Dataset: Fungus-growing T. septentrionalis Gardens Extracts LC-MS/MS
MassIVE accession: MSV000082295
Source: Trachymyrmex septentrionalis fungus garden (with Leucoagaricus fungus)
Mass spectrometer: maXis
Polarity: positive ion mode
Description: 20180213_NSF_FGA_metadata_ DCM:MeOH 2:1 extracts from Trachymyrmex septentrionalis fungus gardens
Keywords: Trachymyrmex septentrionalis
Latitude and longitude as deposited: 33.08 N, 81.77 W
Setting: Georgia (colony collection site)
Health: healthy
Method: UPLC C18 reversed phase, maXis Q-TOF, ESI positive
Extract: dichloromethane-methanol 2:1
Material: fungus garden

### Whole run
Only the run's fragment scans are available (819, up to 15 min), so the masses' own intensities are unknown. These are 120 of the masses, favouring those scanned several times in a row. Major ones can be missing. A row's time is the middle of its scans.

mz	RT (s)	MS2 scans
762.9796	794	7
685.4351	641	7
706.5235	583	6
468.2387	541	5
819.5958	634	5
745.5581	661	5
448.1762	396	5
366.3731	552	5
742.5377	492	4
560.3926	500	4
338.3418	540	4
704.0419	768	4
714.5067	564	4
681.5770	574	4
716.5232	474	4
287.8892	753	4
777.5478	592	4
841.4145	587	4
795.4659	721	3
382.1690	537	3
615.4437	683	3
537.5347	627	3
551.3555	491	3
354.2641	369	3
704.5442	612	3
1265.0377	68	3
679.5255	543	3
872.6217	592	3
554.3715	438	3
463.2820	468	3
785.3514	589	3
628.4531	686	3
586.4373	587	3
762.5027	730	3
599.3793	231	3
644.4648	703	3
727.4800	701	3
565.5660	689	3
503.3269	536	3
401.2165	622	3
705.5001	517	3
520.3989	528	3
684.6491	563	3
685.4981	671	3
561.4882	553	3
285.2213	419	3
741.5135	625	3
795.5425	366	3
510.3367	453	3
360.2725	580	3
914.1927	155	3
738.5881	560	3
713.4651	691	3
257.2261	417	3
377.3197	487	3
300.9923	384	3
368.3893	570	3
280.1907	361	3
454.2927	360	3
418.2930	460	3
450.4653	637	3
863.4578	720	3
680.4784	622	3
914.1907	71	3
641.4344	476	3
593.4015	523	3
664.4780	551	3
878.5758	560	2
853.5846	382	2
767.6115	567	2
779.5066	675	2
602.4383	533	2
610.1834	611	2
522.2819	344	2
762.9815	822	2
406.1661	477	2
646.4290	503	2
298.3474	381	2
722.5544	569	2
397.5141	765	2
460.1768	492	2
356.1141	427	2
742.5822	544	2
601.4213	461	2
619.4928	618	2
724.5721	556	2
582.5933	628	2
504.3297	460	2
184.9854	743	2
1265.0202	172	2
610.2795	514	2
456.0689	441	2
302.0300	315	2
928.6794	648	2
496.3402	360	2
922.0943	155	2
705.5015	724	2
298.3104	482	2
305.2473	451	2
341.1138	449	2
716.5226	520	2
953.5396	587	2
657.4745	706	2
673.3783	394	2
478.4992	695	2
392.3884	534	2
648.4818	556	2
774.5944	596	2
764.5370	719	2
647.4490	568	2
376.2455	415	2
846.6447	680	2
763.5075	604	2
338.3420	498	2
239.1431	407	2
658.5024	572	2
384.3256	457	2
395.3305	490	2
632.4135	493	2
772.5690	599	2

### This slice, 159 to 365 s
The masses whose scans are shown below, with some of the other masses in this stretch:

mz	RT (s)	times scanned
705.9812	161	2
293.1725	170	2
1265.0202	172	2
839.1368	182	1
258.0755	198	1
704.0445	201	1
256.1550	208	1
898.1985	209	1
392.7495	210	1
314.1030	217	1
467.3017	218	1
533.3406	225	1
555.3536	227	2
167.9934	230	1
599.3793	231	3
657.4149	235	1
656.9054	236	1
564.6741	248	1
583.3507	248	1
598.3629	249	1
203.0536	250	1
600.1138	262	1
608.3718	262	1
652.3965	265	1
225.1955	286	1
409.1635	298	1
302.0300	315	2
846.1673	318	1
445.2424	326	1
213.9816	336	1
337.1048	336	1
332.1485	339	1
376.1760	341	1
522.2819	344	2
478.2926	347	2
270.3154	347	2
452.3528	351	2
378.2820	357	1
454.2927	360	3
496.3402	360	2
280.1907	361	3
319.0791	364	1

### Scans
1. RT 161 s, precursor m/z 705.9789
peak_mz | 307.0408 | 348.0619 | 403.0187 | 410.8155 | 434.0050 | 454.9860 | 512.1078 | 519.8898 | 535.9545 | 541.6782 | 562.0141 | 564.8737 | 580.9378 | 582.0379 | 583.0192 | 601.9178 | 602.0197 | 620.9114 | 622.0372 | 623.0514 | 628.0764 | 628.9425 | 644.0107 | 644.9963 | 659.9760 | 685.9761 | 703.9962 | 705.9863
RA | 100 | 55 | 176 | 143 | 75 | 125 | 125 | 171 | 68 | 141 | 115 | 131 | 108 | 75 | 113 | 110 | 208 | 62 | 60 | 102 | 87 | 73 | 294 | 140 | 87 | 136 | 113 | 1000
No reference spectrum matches. No formula scored well. Precursor loses HF to 685.9761, CH2O2 to 659.9760.

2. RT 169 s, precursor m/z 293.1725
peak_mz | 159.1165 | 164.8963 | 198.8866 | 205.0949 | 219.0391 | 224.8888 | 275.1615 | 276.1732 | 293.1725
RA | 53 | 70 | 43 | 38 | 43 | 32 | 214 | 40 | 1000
Tentative composition C15H26NaO4+.

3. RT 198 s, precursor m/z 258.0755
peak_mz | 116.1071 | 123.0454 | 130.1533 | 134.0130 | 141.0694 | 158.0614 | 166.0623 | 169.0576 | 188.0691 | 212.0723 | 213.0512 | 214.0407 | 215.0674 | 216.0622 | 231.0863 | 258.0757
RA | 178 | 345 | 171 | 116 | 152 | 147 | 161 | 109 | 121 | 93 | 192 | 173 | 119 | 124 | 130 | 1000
Tentative composition C14H12NO4+.

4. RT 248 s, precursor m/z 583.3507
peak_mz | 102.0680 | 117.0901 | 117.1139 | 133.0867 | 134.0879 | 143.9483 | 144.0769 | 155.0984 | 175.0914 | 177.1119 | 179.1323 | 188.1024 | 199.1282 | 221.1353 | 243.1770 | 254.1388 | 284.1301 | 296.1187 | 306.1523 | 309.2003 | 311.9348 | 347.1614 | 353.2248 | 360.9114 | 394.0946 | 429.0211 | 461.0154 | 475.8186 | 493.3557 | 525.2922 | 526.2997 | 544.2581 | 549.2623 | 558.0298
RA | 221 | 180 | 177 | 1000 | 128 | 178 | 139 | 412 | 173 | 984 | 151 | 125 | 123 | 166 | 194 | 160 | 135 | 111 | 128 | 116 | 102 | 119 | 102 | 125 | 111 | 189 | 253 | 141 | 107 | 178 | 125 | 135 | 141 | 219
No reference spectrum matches. No formula scored well. Fragments with one fitting formula: 133.0867 C6H13O3+, 117.1139 C4H13N4+. Commonly read as 133.0867 (polyethylene glycol unit), though other structures fit.

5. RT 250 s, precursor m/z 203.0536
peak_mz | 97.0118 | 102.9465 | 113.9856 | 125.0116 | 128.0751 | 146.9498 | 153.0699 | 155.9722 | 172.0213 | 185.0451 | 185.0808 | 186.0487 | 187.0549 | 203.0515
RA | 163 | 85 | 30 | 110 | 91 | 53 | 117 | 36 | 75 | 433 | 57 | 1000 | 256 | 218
Likely Diphenylsulfoxide, [O-][S+](c1ccccc1)c1ccccc1 (C12H10OS, [M+H]+). A better scan would help confirm this. Estimated probability 0.88.
Candidates for C12H10OS [M+H]+, with the chance of each:
- 0.88 Diphenylsulfoxide, [O-][S+](c1ccccc1)c1ccccc1
- 0.12 something else
Peak assignments:
- 97.0118 C5H5S+ (C7H6O lost)
- 153.0699 C12H9+ (H2OS lost)
- 186.0487 C12H10S+•
- 203.0515 precursor

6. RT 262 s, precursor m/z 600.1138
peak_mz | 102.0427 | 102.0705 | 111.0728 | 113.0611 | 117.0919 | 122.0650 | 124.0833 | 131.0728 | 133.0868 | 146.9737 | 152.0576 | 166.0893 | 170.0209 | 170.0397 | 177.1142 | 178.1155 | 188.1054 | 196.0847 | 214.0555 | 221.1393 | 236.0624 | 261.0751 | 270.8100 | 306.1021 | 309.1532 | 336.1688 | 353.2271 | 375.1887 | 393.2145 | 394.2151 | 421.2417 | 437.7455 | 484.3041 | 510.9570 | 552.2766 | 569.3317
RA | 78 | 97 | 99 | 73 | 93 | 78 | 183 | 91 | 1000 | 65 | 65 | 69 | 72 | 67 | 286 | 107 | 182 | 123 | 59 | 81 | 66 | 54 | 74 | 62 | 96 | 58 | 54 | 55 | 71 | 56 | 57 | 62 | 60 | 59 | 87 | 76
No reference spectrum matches. No formula scored well. Fragments with one fitting formula: 133.0868 C6H13O3+, 117.0919 C6H13O2+. Commonly read as 133.0868 (polyethylene glycol unit), though other structures fit.

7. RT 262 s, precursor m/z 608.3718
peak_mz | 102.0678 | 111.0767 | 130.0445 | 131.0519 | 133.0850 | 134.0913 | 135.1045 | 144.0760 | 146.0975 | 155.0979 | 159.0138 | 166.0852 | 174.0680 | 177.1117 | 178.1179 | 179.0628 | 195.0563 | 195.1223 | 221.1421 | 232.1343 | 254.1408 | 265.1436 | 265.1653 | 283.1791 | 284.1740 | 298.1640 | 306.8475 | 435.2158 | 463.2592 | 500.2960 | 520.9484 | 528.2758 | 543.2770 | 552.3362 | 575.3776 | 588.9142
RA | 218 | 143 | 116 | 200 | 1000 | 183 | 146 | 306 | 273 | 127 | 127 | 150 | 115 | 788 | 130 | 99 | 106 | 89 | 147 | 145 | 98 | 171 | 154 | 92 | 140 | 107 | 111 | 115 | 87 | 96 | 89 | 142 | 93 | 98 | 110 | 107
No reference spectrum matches. No formula scored well. Fragments with one fitting formula: 146.0975 C10H12N+, 144.0760 C5H10N3O2+.

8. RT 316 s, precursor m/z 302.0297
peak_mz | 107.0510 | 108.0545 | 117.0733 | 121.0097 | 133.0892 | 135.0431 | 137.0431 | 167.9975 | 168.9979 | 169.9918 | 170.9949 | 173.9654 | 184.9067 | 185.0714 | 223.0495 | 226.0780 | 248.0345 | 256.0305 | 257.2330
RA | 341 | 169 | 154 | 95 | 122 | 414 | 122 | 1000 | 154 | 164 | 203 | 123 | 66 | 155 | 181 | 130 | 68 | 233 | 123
Tentative composition C15H12NO2S2+. Some main peaks are unassigned, so the spectrum may be mixed.

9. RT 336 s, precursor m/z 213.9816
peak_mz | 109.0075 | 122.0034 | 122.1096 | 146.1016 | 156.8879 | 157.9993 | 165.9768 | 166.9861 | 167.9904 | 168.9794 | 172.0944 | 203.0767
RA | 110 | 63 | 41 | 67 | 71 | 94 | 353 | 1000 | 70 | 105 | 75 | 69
Tentative composition C8H8NS3+. The call may need more than this one scan. Estimated probability 0.75.
Candidates for C8H7NS3 [M+H]+, with the chance of each:
- 0.38 2-(methyldisulfanyl)-1,3-benzothiazole, CSSc1nc2ccccc2s1
- 0.62 something else
Peak assignments:
- 165.9768 C7H4NS2+ (CH4S lost)
- 166.9861 C7H5NS2+•

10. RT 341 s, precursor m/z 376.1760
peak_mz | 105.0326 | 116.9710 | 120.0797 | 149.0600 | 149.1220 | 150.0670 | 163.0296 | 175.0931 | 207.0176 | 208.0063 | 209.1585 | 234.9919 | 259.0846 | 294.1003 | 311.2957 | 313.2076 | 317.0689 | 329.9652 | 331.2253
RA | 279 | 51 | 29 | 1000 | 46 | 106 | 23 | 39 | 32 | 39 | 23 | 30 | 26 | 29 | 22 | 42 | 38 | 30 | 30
Best structure, with high confidence: Triethylene glycol dibenzoate, O=C(OCCOCCOCCOC(=O)c1ccccc1)c1ccccc1 (C20H22O6, [M+NH4]+). Estimated probability 0.94.
Candidates for C20H22O6 [M+NH4]+, with the chance of each:
- 0.94 Triethylene glycol dibenzoate, O=C(OCCOCCOCCOC(=O)c1ccccc1)c1ccccc1
- 0.06 something else
Peak assignments:
- 105.0326 C7H5O+ benzoyl
- 149.0600 C9H9O2+
- 150.0670 C9H10O2+•

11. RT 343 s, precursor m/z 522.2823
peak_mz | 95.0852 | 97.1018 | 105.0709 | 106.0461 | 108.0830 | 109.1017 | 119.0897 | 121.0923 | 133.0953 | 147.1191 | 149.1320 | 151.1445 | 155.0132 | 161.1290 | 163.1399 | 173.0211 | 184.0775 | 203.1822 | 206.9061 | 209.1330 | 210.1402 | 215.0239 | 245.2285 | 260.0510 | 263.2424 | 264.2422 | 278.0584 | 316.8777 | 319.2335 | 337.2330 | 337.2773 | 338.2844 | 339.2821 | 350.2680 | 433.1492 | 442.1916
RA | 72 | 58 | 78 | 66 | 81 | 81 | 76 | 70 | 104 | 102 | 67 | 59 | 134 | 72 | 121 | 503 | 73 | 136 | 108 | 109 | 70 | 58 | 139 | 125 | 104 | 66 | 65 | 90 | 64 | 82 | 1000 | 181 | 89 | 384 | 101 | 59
Ion formula C24H45NO9P+; adduct and structure open.

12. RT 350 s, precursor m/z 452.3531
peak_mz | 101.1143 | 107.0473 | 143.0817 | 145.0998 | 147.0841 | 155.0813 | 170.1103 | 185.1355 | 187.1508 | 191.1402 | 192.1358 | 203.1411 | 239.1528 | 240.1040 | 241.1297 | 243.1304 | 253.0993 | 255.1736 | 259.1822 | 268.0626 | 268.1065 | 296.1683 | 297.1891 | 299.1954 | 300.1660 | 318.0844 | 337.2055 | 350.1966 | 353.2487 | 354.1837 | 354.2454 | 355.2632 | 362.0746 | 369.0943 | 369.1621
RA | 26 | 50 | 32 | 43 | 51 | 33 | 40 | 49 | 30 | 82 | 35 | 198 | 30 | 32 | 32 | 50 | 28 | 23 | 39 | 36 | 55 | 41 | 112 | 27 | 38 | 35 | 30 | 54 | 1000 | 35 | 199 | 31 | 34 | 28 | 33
Tentative composition C30H46NO2+. A better scan would help confirm this. Estimated probability 0.77.
Peak assignments:
- 353.2487 C24H33O2+ (C6H13N lost)
- 354.2454 C23H32NO2+ (C7H14 lost)

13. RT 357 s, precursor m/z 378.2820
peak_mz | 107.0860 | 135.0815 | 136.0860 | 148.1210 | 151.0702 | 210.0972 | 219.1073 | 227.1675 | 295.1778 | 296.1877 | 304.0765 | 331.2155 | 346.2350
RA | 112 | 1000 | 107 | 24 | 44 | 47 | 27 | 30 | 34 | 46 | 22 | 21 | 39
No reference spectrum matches. Tentative formulas, best first: C23H40NOS+ 0.15; C19H40NO6+ 0.14. Fragments with one fitting formula: 135.0815 C9H11O+, 107.0860 C8H11+.

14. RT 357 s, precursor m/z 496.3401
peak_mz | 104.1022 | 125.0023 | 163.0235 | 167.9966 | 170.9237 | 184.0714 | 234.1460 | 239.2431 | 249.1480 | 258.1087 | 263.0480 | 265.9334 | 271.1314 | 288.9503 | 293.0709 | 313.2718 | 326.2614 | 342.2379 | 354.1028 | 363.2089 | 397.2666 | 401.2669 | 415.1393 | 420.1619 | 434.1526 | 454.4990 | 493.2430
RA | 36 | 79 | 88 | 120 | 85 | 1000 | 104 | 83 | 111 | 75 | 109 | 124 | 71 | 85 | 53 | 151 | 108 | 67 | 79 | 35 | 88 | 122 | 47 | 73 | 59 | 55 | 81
Ion formula C24H51NO7P+; adduct and structure open.

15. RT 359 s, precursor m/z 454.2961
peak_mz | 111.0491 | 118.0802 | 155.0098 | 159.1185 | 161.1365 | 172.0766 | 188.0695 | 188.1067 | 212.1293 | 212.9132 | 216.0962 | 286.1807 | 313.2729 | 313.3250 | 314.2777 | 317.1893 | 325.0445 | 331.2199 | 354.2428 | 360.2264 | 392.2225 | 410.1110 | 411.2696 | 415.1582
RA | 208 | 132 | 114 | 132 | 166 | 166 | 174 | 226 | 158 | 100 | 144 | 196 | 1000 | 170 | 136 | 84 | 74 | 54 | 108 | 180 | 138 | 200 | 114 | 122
Tentatively the lipid LPE 16:0 (C21H44NO7P, [M+H]+). A better scan would help confirm this. Estimated probability 0.51.
Peak assignments:
- 155.0098 C3H8O5P+
- 172.0766 C11H10NO+
- 188.1067 C12H14NO+
- 212.1293 C11H18NO3+
- 313.2729 C19H37O3+ (C2H8NO4P lost)
- 354.2428 C16H37NO5P+ (C5H8O2 lost)
- 392.2225 C18H35NO6P+

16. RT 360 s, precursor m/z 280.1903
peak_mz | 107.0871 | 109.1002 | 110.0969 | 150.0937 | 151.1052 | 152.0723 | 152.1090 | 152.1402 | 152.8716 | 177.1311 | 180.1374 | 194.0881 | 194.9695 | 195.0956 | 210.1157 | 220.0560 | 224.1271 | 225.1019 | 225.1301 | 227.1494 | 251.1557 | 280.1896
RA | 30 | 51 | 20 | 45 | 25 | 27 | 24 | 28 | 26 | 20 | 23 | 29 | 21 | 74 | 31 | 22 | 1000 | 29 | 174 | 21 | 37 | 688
Ion C16H26NO3+, likely [M+H]+ of C16H25NO3; structure open. A better scan would help confirm this. Estimated probability 0.83.
Peak assignments:
- 109.1002 C8H13+ (C8H13NO3 lost)
- 224.1271 C12H18NO3+ (C4H8 lost)
- 280.1896 precursor

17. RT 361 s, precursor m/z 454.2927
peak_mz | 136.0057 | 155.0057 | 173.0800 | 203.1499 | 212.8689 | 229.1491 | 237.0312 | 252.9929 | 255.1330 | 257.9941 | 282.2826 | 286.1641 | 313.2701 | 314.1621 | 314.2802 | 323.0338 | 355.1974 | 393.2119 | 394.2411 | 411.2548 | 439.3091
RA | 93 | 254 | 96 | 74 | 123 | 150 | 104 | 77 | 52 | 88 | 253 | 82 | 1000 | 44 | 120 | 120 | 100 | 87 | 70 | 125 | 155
Ion formula C21H45NO7P+; adduct and structure open.

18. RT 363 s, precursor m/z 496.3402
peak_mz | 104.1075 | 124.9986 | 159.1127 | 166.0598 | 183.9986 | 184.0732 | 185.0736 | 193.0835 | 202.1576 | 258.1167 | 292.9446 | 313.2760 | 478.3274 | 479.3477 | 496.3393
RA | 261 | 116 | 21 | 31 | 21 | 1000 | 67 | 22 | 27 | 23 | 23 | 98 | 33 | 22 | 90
Fragments are those of a lysophosphatidylcholine. Mass fits LPC 16:0, C24H50NO7P, as [M+H]+.
Peak assignments:
- 104.1075 C5H14NO+
- 184.0732 C5H15NO4P+
- 496.3393 precursor

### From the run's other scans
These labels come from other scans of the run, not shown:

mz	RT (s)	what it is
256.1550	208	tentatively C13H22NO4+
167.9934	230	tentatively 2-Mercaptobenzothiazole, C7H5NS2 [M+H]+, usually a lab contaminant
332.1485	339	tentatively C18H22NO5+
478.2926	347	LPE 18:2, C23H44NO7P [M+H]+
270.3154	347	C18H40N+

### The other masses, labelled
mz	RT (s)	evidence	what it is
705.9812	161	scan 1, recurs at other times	not assigned (perhaps background, or a peak's tail)
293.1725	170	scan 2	tentatively C15H26NaO4+
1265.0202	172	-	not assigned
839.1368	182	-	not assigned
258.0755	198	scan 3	tentatively C14H12NO4+
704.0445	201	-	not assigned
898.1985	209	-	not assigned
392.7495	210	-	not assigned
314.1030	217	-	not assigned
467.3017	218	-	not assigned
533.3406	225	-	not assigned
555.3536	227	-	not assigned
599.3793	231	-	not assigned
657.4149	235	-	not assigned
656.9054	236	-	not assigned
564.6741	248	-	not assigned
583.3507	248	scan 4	not assigned
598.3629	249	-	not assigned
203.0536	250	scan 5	likely Diphenylsulfoxide, C12H10OS [M+H]+, usually a lab contaminant
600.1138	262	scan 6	not assigned
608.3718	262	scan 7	not assigned
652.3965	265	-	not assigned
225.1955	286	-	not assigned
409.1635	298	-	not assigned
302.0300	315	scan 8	tentatively C15H12NO2S2+ (the spectrum may be mixed)
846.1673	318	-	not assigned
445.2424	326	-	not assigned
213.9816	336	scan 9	tentatively C8H8NS3+
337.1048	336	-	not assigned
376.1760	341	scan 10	Triethylene glycol dibenzoate, C20H22O6 [M+NH4]+, usually a lab contaminant
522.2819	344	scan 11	probably C24H45NO9P+
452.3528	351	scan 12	tentatively C30H46NO2+
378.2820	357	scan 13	not assigned
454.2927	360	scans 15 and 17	tentatively LPE 16:0, C21H44NO7P [M+H]+
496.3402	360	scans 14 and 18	LPC 16:0, C24H50NO7P [M+H]+
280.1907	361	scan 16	probably C16H25NO3 [M+H]+
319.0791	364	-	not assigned